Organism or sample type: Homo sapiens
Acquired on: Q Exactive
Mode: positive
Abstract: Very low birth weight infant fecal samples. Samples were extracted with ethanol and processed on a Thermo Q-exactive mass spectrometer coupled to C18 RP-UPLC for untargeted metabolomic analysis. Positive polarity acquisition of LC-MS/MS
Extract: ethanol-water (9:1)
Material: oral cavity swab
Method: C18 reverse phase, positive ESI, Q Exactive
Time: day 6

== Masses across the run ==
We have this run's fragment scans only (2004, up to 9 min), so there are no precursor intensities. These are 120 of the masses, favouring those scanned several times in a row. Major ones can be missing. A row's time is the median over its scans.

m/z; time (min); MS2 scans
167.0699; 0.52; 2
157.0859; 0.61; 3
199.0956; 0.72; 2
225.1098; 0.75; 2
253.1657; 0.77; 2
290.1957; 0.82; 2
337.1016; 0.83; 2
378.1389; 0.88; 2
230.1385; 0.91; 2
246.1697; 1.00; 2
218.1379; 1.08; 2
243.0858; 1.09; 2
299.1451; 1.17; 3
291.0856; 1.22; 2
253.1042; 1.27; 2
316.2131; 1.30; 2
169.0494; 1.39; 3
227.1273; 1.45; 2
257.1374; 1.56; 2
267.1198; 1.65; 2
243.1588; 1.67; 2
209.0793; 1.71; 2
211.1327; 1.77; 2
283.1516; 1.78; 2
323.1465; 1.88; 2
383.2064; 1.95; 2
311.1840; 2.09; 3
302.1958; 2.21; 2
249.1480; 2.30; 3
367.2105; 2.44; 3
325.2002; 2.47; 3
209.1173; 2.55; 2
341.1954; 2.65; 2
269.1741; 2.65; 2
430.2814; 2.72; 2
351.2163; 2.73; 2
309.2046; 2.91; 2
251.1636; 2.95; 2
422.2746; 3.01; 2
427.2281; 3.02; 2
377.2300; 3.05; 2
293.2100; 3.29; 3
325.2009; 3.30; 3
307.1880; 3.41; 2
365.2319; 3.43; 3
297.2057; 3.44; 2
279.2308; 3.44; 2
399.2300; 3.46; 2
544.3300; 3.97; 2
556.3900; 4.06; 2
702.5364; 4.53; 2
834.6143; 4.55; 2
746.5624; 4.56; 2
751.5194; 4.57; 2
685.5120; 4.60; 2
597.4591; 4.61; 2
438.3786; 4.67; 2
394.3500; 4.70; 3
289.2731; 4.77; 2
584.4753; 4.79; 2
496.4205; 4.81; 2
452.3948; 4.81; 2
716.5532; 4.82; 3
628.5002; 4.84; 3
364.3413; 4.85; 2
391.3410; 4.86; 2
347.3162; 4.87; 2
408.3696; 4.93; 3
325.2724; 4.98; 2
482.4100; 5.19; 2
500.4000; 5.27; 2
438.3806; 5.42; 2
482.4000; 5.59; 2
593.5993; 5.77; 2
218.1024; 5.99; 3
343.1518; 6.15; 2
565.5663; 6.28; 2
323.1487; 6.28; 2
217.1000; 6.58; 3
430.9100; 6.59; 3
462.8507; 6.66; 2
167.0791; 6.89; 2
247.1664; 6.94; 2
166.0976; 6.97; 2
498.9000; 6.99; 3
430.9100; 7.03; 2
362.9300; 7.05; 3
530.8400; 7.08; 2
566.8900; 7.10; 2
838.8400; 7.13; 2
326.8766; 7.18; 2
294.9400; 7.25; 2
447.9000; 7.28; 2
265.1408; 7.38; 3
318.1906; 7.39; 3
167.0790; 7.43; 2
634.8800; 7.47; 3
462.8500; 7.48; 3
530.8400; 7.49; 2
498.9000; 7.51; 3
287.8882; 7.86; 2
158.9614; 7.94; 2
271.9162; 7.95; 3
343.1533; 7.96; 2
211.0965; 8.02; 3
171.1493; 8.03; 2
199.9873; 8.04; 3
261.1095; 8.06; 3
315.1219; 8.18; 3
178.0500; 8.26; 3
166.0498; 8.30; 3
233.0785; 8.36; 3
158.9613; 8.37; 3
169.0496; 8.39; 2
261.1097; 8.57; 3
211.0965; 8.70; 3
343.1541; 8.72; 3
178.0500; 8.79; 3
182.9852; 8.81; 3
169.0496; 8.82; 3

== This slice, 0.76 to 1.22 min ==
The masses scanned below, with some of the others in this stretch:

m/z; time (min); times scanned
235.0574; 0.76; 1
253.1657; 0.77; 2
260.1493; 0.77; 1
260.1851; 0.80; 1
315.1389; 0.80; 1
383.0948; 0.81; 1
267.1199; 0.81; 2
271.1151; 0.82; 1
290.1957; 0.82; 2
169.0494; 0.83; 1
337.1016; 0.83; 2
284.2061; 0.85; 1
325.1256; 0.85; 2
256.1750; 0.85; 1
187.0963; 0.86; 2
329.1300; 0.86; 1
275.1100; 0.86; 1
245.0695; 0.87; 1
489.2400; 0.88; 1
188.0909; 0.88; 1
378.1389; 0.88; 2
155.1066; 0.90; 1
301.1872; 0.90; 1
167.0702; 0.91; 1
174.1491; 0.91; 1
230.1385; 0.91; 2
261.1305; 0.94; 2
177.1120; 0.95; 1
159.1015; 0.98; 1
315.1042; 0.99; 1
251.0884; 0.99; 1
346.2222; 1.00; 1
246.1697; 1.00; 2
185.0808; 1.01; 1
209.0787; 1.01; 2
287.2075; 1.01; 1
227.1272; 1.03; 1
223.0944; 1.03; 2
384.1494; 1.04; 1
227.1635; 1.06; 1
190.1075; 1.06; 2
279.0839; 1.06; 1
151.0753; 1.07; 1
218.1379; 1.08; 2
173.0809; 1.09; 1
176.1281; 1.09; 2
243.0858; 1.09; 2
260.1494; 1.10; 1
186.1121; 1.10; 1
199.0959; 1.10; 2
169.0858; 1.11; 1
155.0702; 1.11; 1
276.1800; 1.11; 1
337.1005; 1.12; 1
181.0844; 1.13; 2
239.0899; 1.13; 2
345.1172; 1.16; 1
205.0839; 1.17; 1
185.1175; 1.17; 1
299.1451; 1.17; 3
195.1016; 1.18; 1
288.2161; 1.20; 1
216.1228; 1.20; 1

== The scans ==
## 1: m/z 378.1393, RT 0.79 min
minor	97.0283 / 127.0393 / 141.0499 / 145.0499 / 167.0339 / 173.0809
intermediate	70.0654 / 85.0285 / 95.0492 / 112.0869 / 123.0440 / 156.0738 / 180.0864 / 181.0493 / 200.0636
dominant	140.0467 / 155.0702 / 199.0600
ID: [M+NH4]+ of C15H20O10: Glucosyringic acid, COc1cc(C(=O)O)cc(OC)c1OC1OC(CO)C(O)C(O)C1O, or an isomer much like it. Confidence 0.94.
Structure candidates for C15H20O10 [M+NH4]+, most likely first: Glucosyringic acid, COc1cc(C(=O)O)cc(OC)c1OC1OC(CO)C(O)C(O)C1O: 40%; Benzoic acid + 1O, 2MeO, O-Hex, COc1cc(C(=O)OC2OC(CO)C(O)C(O)C2O)cc(OC)c1O: 12%; none of these: 48%
Peak assignments: 199.0600: C9H11O5+; 181.0493: C9H9O4+; 180.0864: C6H14NO5+; 155.0702: C8H11O3+; 140.0467: C7H8O3+•; 123.0440: C7H7O2+; 97.0283: C5H5O2+; 95.0492: C6H7O+; 85.0285: C4H5O2+

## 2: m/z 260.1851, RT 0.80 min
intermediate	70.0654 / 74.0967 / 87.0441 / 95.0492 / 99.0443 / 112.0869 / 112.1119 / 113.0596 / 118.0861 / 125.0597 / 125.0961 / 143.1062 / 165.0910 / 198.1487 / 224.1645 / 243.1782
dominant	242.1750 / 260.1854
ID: Ion formula C13H26NO4+; adduct and structure open. Confidence 0.98.
Peak assignments: 260.1854: precursor; 242.1750: C13H24NO3+ loss of H2O; 224.1645: C13H22NO2+ loss of 2 H2O; 198.1487: C11H20NO2+ loss of C2H6O2; 165.0910: C10H13O2+; 143.1062: C8H15O2+; 125.0597: C7H9O2+; 118.0861: C5H12NO2+; 113.0596: C6H9O2+; 112.1119: C7H14N+; 99.0443: C5H7O2+; 95.0492: C6H7O+; 87.0441: C4H7O2+; 74.0967: C4H12N+; 70.0654: C4H8N+

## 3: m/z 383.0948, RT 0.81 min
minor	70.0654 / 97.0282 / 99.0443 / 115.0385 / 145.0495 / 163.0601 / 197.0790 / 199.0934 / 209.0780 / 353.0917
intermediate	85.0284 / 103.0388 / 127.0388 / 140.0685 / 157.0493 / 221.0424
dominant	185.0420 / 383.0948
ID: Comes out with scan 1, and together they fit one molecule, C15H20O10, as [M+NH4]+ there and [M+Na]+ here. So this ion is probably C15H20NaO10+.
Structure candidates for C15H20O10 [M+Na]+, most likely first: Glucosyringic acid, COc1cc(C(=O)O)cc(OC)c1OC1OC(CO)C(O)C(O)C1O: 6%; Benzoic acid + 1O, 2MeO, O-Hex, COc1cc(C(=O)OC2OC(CO)C(O)C(O)C2O)cc(OC)c1O: 4%; none of these: 90%
Peak assignments: 383.0948: precursor; 221.0424: C9H10NaO5+; 209.0780: C9H14NaO4+; 199.0934: C8H16NaO4+; 197.0790: C8H14NaO4+; 185.0420: C6H10NaO5+; 163.0601: C6H11O5+; 157.0493: C7H9O4+; 145.0495: C6H9O4+; 127.0388: C6H7O3+; 115.0385: C5H7O3+; 103.0388: C4H7O3+; 99.0443: C5H7O2+; 97.0282: C5H5O2+; 85.0284: C4H5O2+

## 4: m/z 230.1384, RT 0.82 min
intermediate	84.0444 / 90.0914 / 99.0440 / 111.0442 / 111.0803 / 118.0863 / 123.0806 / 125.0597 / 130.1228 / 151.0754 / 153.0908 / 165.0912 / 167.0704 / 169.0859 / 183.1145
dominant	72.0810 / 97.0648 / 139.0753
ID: Ion formula C11H20NO4+; adduct and structure open. Confidence 1.00.
Peak assignments: 169.0859: C9H13O3+ loss of C2H7NO; 167.0704: C9H11O3+; 165.0912: C10H13O2+; 153.0908: C9H13O2+ loss of C2H7NO2; 151.0754: C9H11O2+; 139.0753: C8H11O2+ loss of C3H9NO2; 125.0597: C7H9O2+; 111.0803: C7H11O+; 111.0442: C6H7O2+; 99.0440: C5H7O2+; 97.0648: C6H9O+

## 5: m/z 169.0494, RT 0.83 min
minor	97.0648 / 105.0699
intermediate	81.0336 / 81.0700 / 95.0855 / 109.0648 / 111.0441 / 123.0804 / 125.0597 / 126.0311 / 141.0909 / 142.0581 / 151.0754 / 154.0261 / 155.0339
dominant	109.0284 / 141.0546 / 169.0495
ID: Ion C8H9O4+, likely [M+H]+ of C8H8O4; structure open. Confidence 0.80.
Peak assignments: 169.0495: precursor; 155.0339: C7H7O4+ loss of CH2; 141.0546: C7H9O3+ loss of CO; 126.0311: C6H6O3+•; 125.0597: C7H9O2+ loss of CO2; 111.0441: C6H7O2+ loss of C2H2O2; 109.0284: C6H5O2+ loss of C2H4O2; 97.0648: C6H9O+ loss of C2O3; 81.0700: C6H9+ loss of C2O4; 81.0336: C5H5O+ loss of C3H4O3

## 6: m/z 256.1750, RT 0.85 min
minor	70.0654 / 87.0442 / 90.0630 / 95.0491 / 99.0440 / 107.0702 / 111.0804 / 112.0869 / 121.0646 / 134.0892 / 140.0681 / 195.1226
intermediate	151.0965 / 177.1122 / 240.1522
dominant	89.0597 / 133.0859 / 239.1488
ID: Best structure, with high confidence: pentaethylene glycol, OCCOCCOCCOCCOCCO (C10H22O6, [M+NH4]+). Confidence 0.90.
Structure candidates for C10H22O6 [M+NH4]+, most likely first: pentaethylene glycol, OCCOCCOCCOCCOCCO: 90%; none of these: 10%
Peak assignments: 239.1488: C10H23O6+ loss of NH3; 195.1226: C8H19O5+ (piece *OCCOCCOCCOCCO); 177.1122: C8H17O4+ (piece *CCOCCOCCOCCO); 151.0965: C6H15O4+ (piece *OCCOCCOCCO); 133.0859: C6H13O3+ (piece *CCOCCOCCO); 89.0597: C4H9O2+ (piece *CCOCCO)

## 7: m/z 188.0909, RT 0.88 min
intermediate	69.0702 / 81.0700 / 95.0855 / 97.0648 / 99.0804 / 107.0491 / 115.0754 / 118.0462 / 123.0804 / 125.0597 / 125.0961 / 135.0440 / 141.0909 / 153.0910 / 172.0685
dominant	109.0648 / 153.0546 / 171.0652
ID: Ion C8H14NO4+, likely [M+NH4]+ of C8H10O4; structure open. Confidence 0.96.
Peak assignments: 171.0652: C8H11O4+ loss of NH3; 153.0546: C8H9O3+ loss of H2O + NH3; 135.0440: C8H7O2+ loss of 2 H2O + NH3; 125.0597: C7H9O2+ loss of CH5NO2; 115.0754: C6H11O2+ loss of C2H3NO2; 109.0648: C7H9O+ loss of CH5NO3; 107.0491: C7H7O+; 99.0804: C6H11O+ loss of C2H3NO3; 97.0648: C6H9O+ loss of C2H5NO3; 95.0855: C7H11+ loss of CH3NO4; 81.0700: C6H9+; 69.0702: C5H9+

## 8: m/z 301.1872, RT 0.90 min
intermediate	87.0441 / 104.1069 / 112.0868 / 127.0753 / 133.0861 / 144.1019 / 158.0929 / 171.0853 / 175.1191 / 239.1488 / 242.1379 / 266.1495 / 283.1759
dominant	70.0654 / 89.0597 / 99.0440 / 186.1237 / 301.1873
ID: Ion C13H25N4O4+, likely [M+H]+ of C13H24N4O4; structure open. Confidence 0.77.
Peak assignments: 301.1873: precursor; 283.1759: C13H23N4O3+ loss of H2O; 266.1495: C13H20N3O3+ loss of H2O + NH3; 242.1379: C12H20NO4+ loss of CH5N3; 239.1488: C11H19N4O2+ loss of C2H6O2; 186.1237: C8H16N3O2+; 175.1191: C6H15N4O2+; 158.0929: C6H12N3O2+; 144.1019: C7H14NO2+; 133.0861: C6H13O3+; 127.0753: C7H11O2+; 112.0868: C5H10N3+; 104.1069: C5H14NO+; 99.0440: C5H7O2+; 89.0597: C4H9O2+; 87.0441: C4H7O2+; 70.0654: C4H8N+

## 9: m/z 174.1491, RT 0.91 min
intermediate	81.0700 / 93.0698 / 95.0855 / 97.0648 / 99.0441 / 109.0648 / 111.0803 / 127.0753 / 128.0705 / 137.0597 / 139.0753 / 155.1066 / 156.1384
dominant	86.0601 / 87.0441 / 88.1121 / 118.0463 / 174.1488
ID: Ion C9H20NO2+, likely [M+H]+ of C9H19NO2; structure open. Confidence 0.97.
Structure candidates for C9H19NO2 [M+H]+, most likely first: 4-(pentylamino)butanoic acid, CCCCCNCCCC(=O)O: 10%; none of these: 90%
Peak assignments: 174.1488: precursor; 156.1384: C9H18NO+ loss of H2O; 111.0803: C7H11O+; 97.0648: C6H9O+; 95.0855: C7H11+; 93.0698: C7H9+; 88.1121: C5H14N+ loss of C4H6O2; 87.0441: C4H7O2+ loss of C5H13N; 86.0601: C4H8NO+ loss of C5H12O; 81.0700: C6H9+

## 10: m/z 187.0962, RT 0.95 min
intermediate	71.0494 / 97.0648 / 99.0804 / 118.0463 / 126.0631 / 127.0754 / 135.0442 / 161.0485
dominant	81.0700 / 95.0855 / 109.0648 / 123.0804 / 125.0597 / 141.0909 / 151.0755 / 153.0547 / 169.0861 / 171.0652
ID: Ion formula C9H15O4+; adduct and structure open. May be an in-source fragment. Confidence 1.00.
Peak assignments: 171.0652: C8H11O4+ loss of CH4; 169.0861: C9H13O3+ loss of H2O; 153.0547: C8H9O3+; 151.0755: C9H11O2+ loss of 2 H2O; 141.0909: C8H13O2+ loss of CH2O2; 135.0442: C8H7O2+; 127.0754: C7H11O2+ loss of C2H4O2; 125.0597: C7H9O2+ loss of C2H6O2; 109.0648: C7H9O+ loss of C2H6O3; 99.0804: C6H11O+ loss of C3H4O3; 97.0648: C6H9O+ loss of C3H6O3; 95.0855: C7H11+ loss of C2H4O4; 81.0700: C6H9+; 71.0494: C4H7O+

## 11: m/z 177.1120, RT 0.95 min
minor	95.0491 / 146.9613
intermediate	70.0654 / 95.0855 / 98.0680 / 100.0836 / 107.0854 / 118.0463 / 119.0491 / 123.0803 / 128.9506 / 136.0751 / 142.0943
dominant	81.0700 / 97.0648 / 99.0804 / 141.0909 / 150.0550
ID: Ion C8H17O4+, likely [M+H]+ of C8H16O4; structure open. Confidence 0.97.
Peak assignments: 141.0909: C8H13O2+ loss of 2 H2O; 99.0804: C6H11O+ loss of C2H6O3; 97.0648: C6H9O+; 95.0855: C7H11+; 95.0491: C6H7O+; 81.0700: C6H9+

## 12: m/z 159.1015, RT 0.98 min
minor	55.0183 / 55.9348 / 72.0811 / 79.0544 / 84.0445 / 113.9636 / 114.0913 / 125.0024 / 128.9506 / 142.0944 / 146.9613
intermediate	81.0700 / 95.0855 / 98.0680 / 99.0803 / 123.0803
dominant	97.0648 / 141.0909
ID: Elutes with scan 11, and the two masses fit one molecule, C8H16O4, as [M+H]+ there and [M+H-H2O]+ here. So this ion is probably C8H15O3+.
Peak assignments: 141.0909: C8H13O2+ loss of H2O; 99.0803: C6H11O+ loss of C2H4O2; 97.0648: C6H9O+ loss of C2H6O2; 95.0855: C7H11+ loss of CH2O2 + H2O; 81.0700: C6H9+ loss of C2H6O3

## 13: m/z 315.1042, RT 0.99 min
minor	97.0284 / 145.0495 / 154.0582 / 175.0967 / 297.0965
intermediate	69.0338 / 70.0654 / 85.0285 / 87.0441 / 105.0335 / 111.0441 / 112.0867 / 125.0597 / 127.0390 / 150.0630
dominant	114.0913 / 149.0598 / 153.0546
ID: Best ion formula, uncertain: C12H28OPS3+. This spectrum alone may not be enough to confirm it. Some main peaks are unassigned, so the spectrum may be mixed.

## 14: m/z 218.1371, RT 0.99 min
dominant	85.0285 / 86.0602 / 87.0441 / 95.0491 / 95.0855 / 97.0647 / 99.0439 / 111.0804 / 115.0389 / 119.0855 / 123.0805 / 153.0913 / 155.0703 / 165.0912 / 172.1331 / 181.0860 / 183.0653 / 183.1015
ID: Ion formula C10H20NO4+; adduct and structure open. Confidence 1.00. Class: Carboxylic acids and derivatives.
Peak assignments: 183.1015: C10H15O3+ loss of H2O + NH3; 172.1331: C9H18NO2+ loss of CH2O2; 165.0912: C10H13O2+ loss of 2 H2O + NH3; 155.0703: C8H11O3+; 153.0913: C9H13O2+; 119.0855: C9H11+; 115.0389: C5H7O3+; 111.0804: C7H11O+; 99.0439: C5H7O2+; 97.0647: C6H9O+; 95.0855: C7H11+; 95.0491: C6H7O+; 87.0441: C4H7O2+; 86.0602: C4H8NO+; 85.0285: C4H5O2+

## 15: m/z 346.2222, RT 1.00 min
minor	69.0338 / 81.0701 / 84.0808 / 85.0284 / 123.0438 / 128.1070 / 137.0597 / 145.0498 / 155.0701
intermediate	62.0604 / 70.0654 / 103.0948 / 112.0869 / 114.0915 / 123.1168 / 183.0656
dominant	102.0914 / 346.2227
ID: Ion C17H32NO6+, likely [M+H]+ of C17H31NO6; structure open. Confidence 0.96.
Structure candidates for C17H31NO6 [M+H]+, most likely first: CC1(C)CC(OC(=O)CCC(=O)OCCO)CC(C)(C)N1CCO (in silico): 16%; CC1(C)CC(OCCOC(=O)CCC(=O)O)CC(C)(C)N1CCO (in silico): 5%; none of these: 79%
Peak assignments: 346.2227: precursor; 183.0656: C9H11O4+; 145.0498: C6H9O4+; 137.0597: C8H9O2+; 123.1168: C9H15+; 123.0438: C7H7O2+; 114.0915: C6H12NO+; 102.0914: C5H12NO+; 81.0701: C6H9+; 70.0654: C4H8N+; 62.0604: C2H8NO+

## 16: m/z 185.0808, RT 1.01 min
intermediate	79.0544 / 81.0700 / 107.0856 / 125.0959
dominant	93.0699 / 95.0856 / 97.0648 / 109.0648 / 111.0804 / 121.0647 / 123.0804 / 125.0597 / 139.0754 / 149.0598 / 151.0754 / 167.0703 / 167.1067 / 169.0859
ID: Best formula C9H12O4 as [M+H]+; not identified further.
Peak assignments: 167.0703: C9H11O3+ loss of H2O; 149.0598: C9H9O2+ loss of 2 H2O; 139.0754: C8H11O2+ loss of CH2O2; 125.0597: C7H9O2+ loss of C2H4O2; 121.0647: C8H9O+ loss of CH2O2 + H2O; 111.0804: C7H11O+ loss of C2H2O3; 109.0648: C7H9O+ loss of C2H4O3; 107.0856: C8H11+ loss of CH2O4; 97.0648: C6H9O+ loss of C3H4O3; 95.0856: C7H11+ loss of C2H2O4; 93.0699: C7H9+ loss of C2H4O4; 81.0700: C6H9+; 79.0544: C6H7+

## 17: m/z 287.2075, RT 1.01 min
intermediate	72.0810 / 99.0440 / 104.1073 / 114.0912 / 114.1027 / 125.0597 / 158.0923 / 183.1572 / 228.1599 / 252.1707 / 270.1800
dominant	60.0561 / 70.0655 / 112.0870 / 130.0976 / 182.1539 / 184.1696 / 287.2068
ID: Ion C13H27N4O3+, likely [M+H]+ of C13H26N4O3; structure open. Confidence 0.93.
Peak assignments: 287.2068: precursor; 270.1800: C13H24N3O3+ loss of NH3; 252.1707: C13H22N3O2+ loss of H2O + NH3; 228.1599: C12H22NO3+ loss of CH5N3; 184.1696: C11H22NO+; 182.1539: C11H20NO+; 158.0923: C6H12N3O2+; 130.0976: C5H12N3O+; 125.0597: C7H9O2+; 114.1027: C5H12N3+; 114.0912: C6H12NO+; 112.0870: C5H10N3+; 104.1073: C5H14NO+; 99.0440: C5H7O2+; 72.0810: C4H10N+; 70.0655: C4H8N+

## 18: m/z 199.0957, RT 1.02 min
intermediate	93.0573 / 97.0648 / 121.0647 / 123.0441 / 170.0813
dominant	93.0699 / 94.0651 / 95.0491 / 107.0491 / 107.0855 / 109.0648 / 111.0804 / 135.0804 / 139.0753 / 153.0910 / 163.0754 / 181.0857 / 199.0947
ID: Ion C10H15O4+, likely [M+H]+ of C10H14O4; structure open. Confidence 0.95.
Peak assignments: 199.0947: precursor; 181.0857: C10H13O3+ loss of H2O; 163.0754: C10H11O2+ loss of 2 H2O; 153.0910: C9H13O2+ loss of CH2O2; 139.0753: C8H11O2+ loss of C2H4O2; 123.0441: C7H7O2+ loss of C3H8O2; 121.0647: C8H9O+ loss of C2H6O3; 111.0804: C7H11O+ loss of C3H4O3; 109.0648: C7H9O+ loss of C3H6O3; 107.0855: C8H11+ loss of C2H4O4; 107.0491: C7H7O+ loss of C3H8O3; 97.0648: C6H9O+; 95.0491: C6H7O+; 93.0699: C7H9+

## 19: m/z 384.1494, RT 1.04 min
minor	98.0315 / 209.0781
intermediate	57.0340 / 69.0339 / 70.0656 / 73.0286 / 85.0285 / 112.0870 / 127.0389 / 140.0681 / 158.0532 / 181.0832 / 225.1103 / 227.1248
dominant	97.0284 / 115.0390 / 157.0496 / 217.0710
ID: Ion C14H26NO11+, likely [M+NH4]+ of C14H22O11; structure open. Confidence 0.98.
Peak assignments: 217.0710: C9H13O6+; 157.0496: C7H9O4+; 127.0389: C6H7O3+; 115.0390: C5H7O3+; 97.0284: C5H5O2+; 85.0285: C4H5O2+; 73.0286: C3H5O2+; 69.0339: C4H5O+; 57.0340: C3H5O+

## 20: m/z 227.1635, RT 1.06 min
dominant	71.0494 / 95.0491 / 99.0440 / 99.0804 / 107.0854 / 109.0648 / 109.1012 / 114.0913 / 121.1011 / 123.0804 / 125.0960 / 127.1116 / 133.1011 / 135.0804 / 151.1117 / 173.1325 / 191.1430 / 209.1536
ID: Ion C13H23O3+, likely [M+H]+ of C13H22O3; structure open. Confidence 0.97.
Peak assignments: 209.1536: C13H21O2+ loss of H2O; 191.1430: C13H19O+ loss of 2 H2O; 173.1325: C13H17+ loss of 3 H2O; 151.1117: C10H15O+ loss of C3H8O2; 133.1011: C10H13+; 127.1116: C8H15O+; 109.1012: C8H13+; 109.0648: C7H9O+; 107.0854: C8H11+; 99.0804: C6H11O+; 99.0440: C5H7O2+; 95.0491: C6H7O+; 71.0494: C4H7O+

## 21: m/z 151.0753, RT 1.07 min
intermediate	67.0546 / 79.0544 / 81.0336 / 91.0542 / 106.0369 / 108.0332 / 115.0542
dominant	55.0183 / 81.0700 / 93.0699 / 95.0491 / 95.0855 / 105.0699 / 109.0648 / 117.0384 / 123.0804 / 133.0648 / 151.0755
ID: Ion formula C9H11O2+; adduct and structure open. Confidence 1.00.
Peak assignments: 151.0755: precursor; 133.0648: C9H9O+ loss of H2O; 115.0542: C9H7+ loss of 2 H2O; 109.0648: C7H9O+ loss of C2H2O; 105.0699: C8H9+ loss of CH2O2; 95.0855: C7H11+ loss of C2O2; 95.0491: C6H7O+ loss of C3H4O; 93.0699: C7H9+ loss of C2H2O2; 91.0542: C7H7+ loss of C2H4O2; 81.0700: C6H9+ loss of C3H2O2; 81.0336: C5H5O+ loss of C4H6O; 79.0544: C6H7+ loss of C3H4O2; 67.0546: C5H7+ loss of C4H4O2; 55.0183: C3H3O+ loss of C6H8O

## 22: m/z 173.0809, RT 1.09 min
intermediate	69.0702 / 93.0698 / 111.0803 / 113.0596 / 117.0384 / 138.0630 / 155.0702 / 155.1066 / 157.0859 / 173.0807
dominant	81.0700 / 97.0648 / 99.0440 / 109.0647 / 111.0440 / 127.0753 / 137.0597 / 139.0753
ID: Ion formula C8H13O4+; adduct and structure open. Confidence 0.99.
Peak assignments: 173.0807: precursor; 155.0702: C8H11O3+ loss of H2O; 137.0597: C8H9O2+ loss of 2 H2O; 127.0753: C7H11O2+ loss of CH2O2; 113.0596: C6H9O2+ loss of C2H4O2; 111.0803: C7H11O+ loss of CH2O3; 111.0440: C6H7O2+ loss of C2H6O2; 109.0647: C7H9O+ loss of CH2O2 + H2O; 99.0440: C5H7O2+ loss of C3H6O2; 97.0648: C6H9O+ loss of C2H4O3; 93.0698: C7H9+ loss of CH4O4; 81.0700: C6H9+ loss of C2H4O4; 69.0702: C5H9+

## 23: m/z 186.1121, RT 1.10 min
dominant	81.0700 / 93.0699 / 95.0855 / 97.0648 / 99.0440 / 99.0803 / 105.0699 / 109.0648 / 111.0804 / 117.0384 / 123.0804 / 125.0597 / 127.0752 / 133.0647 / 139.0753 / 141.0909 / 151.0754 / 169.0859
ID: Ion formula C9H16NO3+; adduct and structure open. Confidence 0.99.
Peak assignments: 169.0859: C9H13O3+ loss of NH3; 151.0754: C9H11O2+ loss of H2O + NH3; 141.0909: C8H13O2+ loss of CH3NO; 139.0753: C8H11O2+ loss of CH5NO; 133.0647: C9H9O+ loss of 2 H2O + NH3; 127.0752: C7H11O2+ loss of C2H5NO; 125.0597: C7H9O2+ loss of C2H7NO; 111.0804: C7H11O+ loss of C2H5NO2; 109.0648: C7H9O+ loss of C2H7NO2; 105.0699: C8H9+; 99.0803: C6H11O+ loss of C3H5NO2; 99.0440: C5H7O2+ loss of C4H9NO; 97.0648: C6H9O+ loss of C3H7NO2; 95.0855: C7H11+ loss of C2H5NO3; 93.0699: C7H9+ loss of C2H7NO3; 81.0700: C6H9+

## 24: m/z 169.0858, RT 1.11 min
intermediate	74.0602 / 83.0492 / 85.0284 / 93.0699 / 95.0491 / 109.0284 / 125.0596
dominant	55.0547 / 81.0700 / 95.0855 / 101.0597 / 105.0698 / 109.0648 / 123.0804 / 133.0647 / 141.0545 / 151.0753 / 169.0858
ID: Ion formula C9H13O3+; adduct and structure open. Confidence 1.00.
Peak assignments: 169.0858: precursor; 151.0753: C9H11O2+ loss of H2O; 141.0545: C7H9O3+ loss of C2H4; 133.0647: C9H9O+ loss of 2 H2O; 125.0596: C7H9O2+ loss of C2H4O; 109.0648: C7H9O+ loss of C2H4O2; 109.0284: C6H5O2+ loss of C3H8O; 105.0698: C8H9+ loss of CH2O2 + H2O; 101.0597: C5H9O2+ loss of C4H4O; 95.0855: C7H11+ loss of C2H2O3; 95.0491: C6H7O+ loss of C3H6O2; 93.0699: C7H9+ loss of C2H4O3; 85.0284: C4H5O2+ loss of C5H8O; 83.0492: C5H7O+ loss of C4H6O2; 81.0700: C6H9+ loss of C3H4O3; 55.0547: C4H7+

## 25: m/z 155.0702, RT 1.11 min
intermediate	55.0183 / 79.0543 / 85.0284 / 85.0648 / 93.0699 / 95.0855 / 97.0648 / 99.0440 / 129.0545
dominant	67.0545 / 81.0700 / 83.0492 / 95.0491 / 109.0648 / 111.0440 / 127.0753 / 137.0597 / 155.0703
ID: Ion formula C8H11O3+; adduct and structure open. Confidence 0.99.
Peak assignments: 155.0703: precursor; 137.0597: C8H9O2+ loss of H2O; 129.0545: C6H9O3+ loss of C2H2; 127.0753: C7H11O2+ loss of CO; 111.0440: C6H7O2+ loss of C2H4O; 109.0648: C7H9O+ loss of CH2O2; 99.0440: C5H7O2+ loss of C3H4O; 97.0648: C6H9O+ loss of C2H2O2; 95.0491: C6H7O+ loss of C2H4O2; 93.0699: C7H9+ loss of CH2O3; 85.0648: C5H9O+ loss of C3H2O2; 85.0284: C4H5O2+ loss of C4H6O; 83.0492: C5H7O+ loss of C3H4O2; 81.0700: C6H9+ loss of C2H2O3; 79.0543: C6H7+ loss of C2H4O3; 67.0545: C5H7+ loss of C3H4O3; 55.0183: C3H3O+

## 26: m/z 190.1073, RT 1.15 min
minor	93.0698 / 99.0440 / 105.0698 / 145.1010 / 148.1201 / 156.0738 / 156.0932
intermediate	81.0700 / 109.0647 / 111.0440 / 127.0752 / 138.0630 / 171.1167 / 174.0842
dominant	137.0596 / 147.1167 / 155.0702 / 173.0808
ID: Ion C8H16NO4+, likely [M+NH4]+ of C8H12O4; structure open. Confidence 0.94.
Peak assignments: 173.0808: C8H13O4+ loss of NH3; 155.0702: C8H11O3+ loss of H2O + NH3; 137.0596: C8H9O2+ loss of 2 H2O + NH3; 127.0752: C7H11O2+ loss of CH5NO2; 111.0440: C6H7O2+; 109.0647: C7H9O+; 93.0698: C7H9+; 81.0700: C6H9+

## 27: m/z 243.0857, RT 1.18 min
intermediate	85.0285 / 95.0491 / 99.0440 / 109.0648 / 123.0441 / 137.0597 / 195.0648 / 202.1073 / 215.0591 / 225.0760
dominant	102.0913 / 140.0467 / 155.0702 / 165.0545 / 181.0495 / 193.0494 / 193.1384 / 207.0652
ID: Formula only (level 4): C11H14O6, [M+H]+.
Peak assignments: 225.0760: C11H13O5+ loss of H2O; 207.0652: C11H11O4+ loss of 2 H2O; 195.0648: C10H11O4+ loss of CH4O2; 193.0494: C10H9O4+; 181.0495: C9H9O4+ loss of C2H6O2; 165.0545: C9H9O3+ loss of C2H6O3; 155.0702: C8H11O3+ loss of C3H4O3; 140.0467: C7H8O3+•; 137.0597: C8H9O2+; 123.0441: C7H7O2+; 109.0648: C7H9O+; 99.0440: C5H7O2+; 95.0491: C6H7O+; 85.0285: C4H5O2+

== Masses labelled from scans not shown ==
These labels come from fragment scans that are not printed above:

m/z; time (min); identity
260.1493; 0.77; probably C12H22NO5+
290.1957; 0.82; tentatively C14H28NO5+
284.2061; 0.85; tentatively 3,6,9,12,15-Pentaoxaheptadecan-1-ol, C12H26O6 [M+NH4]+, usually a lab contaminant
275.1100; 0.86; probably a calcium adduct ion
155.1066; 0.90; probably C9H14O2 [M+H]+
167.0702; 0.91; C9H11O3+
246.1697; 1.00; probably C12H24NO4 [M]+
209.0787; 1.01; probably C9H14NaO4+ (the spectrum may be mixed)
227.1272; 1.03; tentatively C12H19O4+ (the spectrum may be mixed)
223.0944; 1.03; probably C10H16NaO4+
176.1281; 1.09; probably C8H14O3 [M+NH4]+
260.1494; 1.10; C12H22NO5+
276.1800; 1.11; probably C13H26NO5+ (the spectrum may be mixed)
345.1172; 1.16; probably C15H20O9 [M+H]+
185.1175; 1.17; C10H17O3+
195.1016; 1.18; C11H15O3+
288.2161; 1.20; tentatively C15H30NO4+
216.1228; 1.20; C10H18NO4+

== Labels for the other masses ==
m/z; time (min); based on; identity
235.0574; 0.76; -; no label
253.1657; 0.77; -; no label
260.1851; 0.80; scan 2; C13H26NO4+
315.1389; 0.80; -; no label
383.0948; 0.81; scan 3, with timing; probably [M+Na]+ of the molecule that gives 378.1389 (Glucosyringic acid or an isomer)
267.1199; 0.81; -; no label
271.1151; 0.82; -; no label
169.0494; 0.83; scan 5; probably C8H8O4 [M+H]+
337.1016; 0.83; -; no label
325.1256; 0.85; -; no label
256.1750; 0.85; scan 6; pentaethylene glycol, C10H22O6 [M+NH4]+, usually a lab contaminant
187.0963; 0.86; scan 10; C9H15O4+
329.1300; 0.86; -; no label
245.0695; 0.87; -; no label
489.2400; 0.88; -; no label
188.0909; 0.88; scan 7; probably C8H10O4 [M+NH4]+
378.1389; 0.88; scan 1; Glucosyringic acid or an isomer, C15H20O10 [M+NH4]+
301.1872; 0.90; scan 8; probably C13H24N4O4 [M+H]+
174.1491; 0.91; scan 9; probably C9H19NO2 [M+H]+
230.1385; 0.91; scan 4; C11H20NO4+
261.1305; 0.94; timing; probably [M+Na]+ of the molecule that gives 256.1750 (pentaethylene glycol), usually a lab contaminant
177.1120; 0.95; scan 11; probably C8H16O4 [M+H]+
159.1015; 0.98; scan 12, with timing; probably [M+H-H2O]+ of the molecule that gives 177.1120 (C8H16O4)
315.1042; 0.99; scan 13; tentatively C12H28OPS3+ (the spectrum may be mixed)
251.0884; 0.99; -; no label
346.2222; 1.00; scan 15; probably C17H31NO6 [M+H]+
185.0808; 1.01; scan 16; probably C9H12O4 [M+H]+
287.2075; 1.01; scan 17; probably C13H26N4O3 [M+H]+
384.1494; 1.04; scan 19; probably C14H22O11 [M+NH4]+
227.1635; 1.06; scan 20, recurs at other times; probably C13H22O3 [M+H]+ (perhaps background, or a peak's tail)
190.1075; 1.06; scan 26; probably C8H12O4 [M+NH4]+
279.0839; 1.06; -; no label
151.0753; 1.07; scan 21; C9H11O2+
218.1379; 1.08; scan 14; C10H20NO4+
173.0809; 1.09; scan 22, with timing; probably [M+H]+ of the molecule that gives 190.1075 (C8H12O4)
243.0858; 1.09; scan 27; probably C11H14O6 [M+H]+
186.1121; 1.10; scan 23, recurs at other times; C9H16NO3+ (perhaps background, or a peak's tail)
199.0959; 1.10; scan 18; probably C10H14O4 [M+H]+
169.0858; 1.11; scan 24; C9H13O3+
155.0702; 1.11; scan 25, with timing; probably [M+H-H2O]+ of the molecule that gives 190.1075 (C8H12O4)
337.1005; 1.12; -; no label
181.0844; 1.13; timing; probably [M+H-H2O]+ of the molecule that gives 199.0959 (C10H14O4)
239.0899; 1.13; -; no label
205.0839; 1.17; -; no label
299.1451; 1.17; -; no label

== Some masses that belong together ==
- At 0.85 min, 2 masses probably come from one molecule, pentaethylene glycol (C10H22O6), usually a lab contaminant: 256.1750 [M+NH4]+ and 261.1305 [M+Na]+.
- At 0.88 min, 2 masses probably come from one molecule, Glucosyringic acid or an isomer (C15H20O10): 378.1389 [M+NH4]+ and 383.0948 [M+Na]+.
- At 0.95 min, 2 masses probably come from one molecule, C8H16O4: 177.1120 [M+H]+ and 159.1015 [M+H-H2O]+.
- At 1.06 min, 3 masses probably come from one molecule, C8H12O4: 190.1075 [M+NH4]+, 173.0809 [M+H]+ and 155.0702 [M+H-H2O]+.
- At 1.10 min, 2 masses probably come from one molecule, C10H14O4: 199.0959 [M+H]+ and 181.0844 [M+H-H2O]+.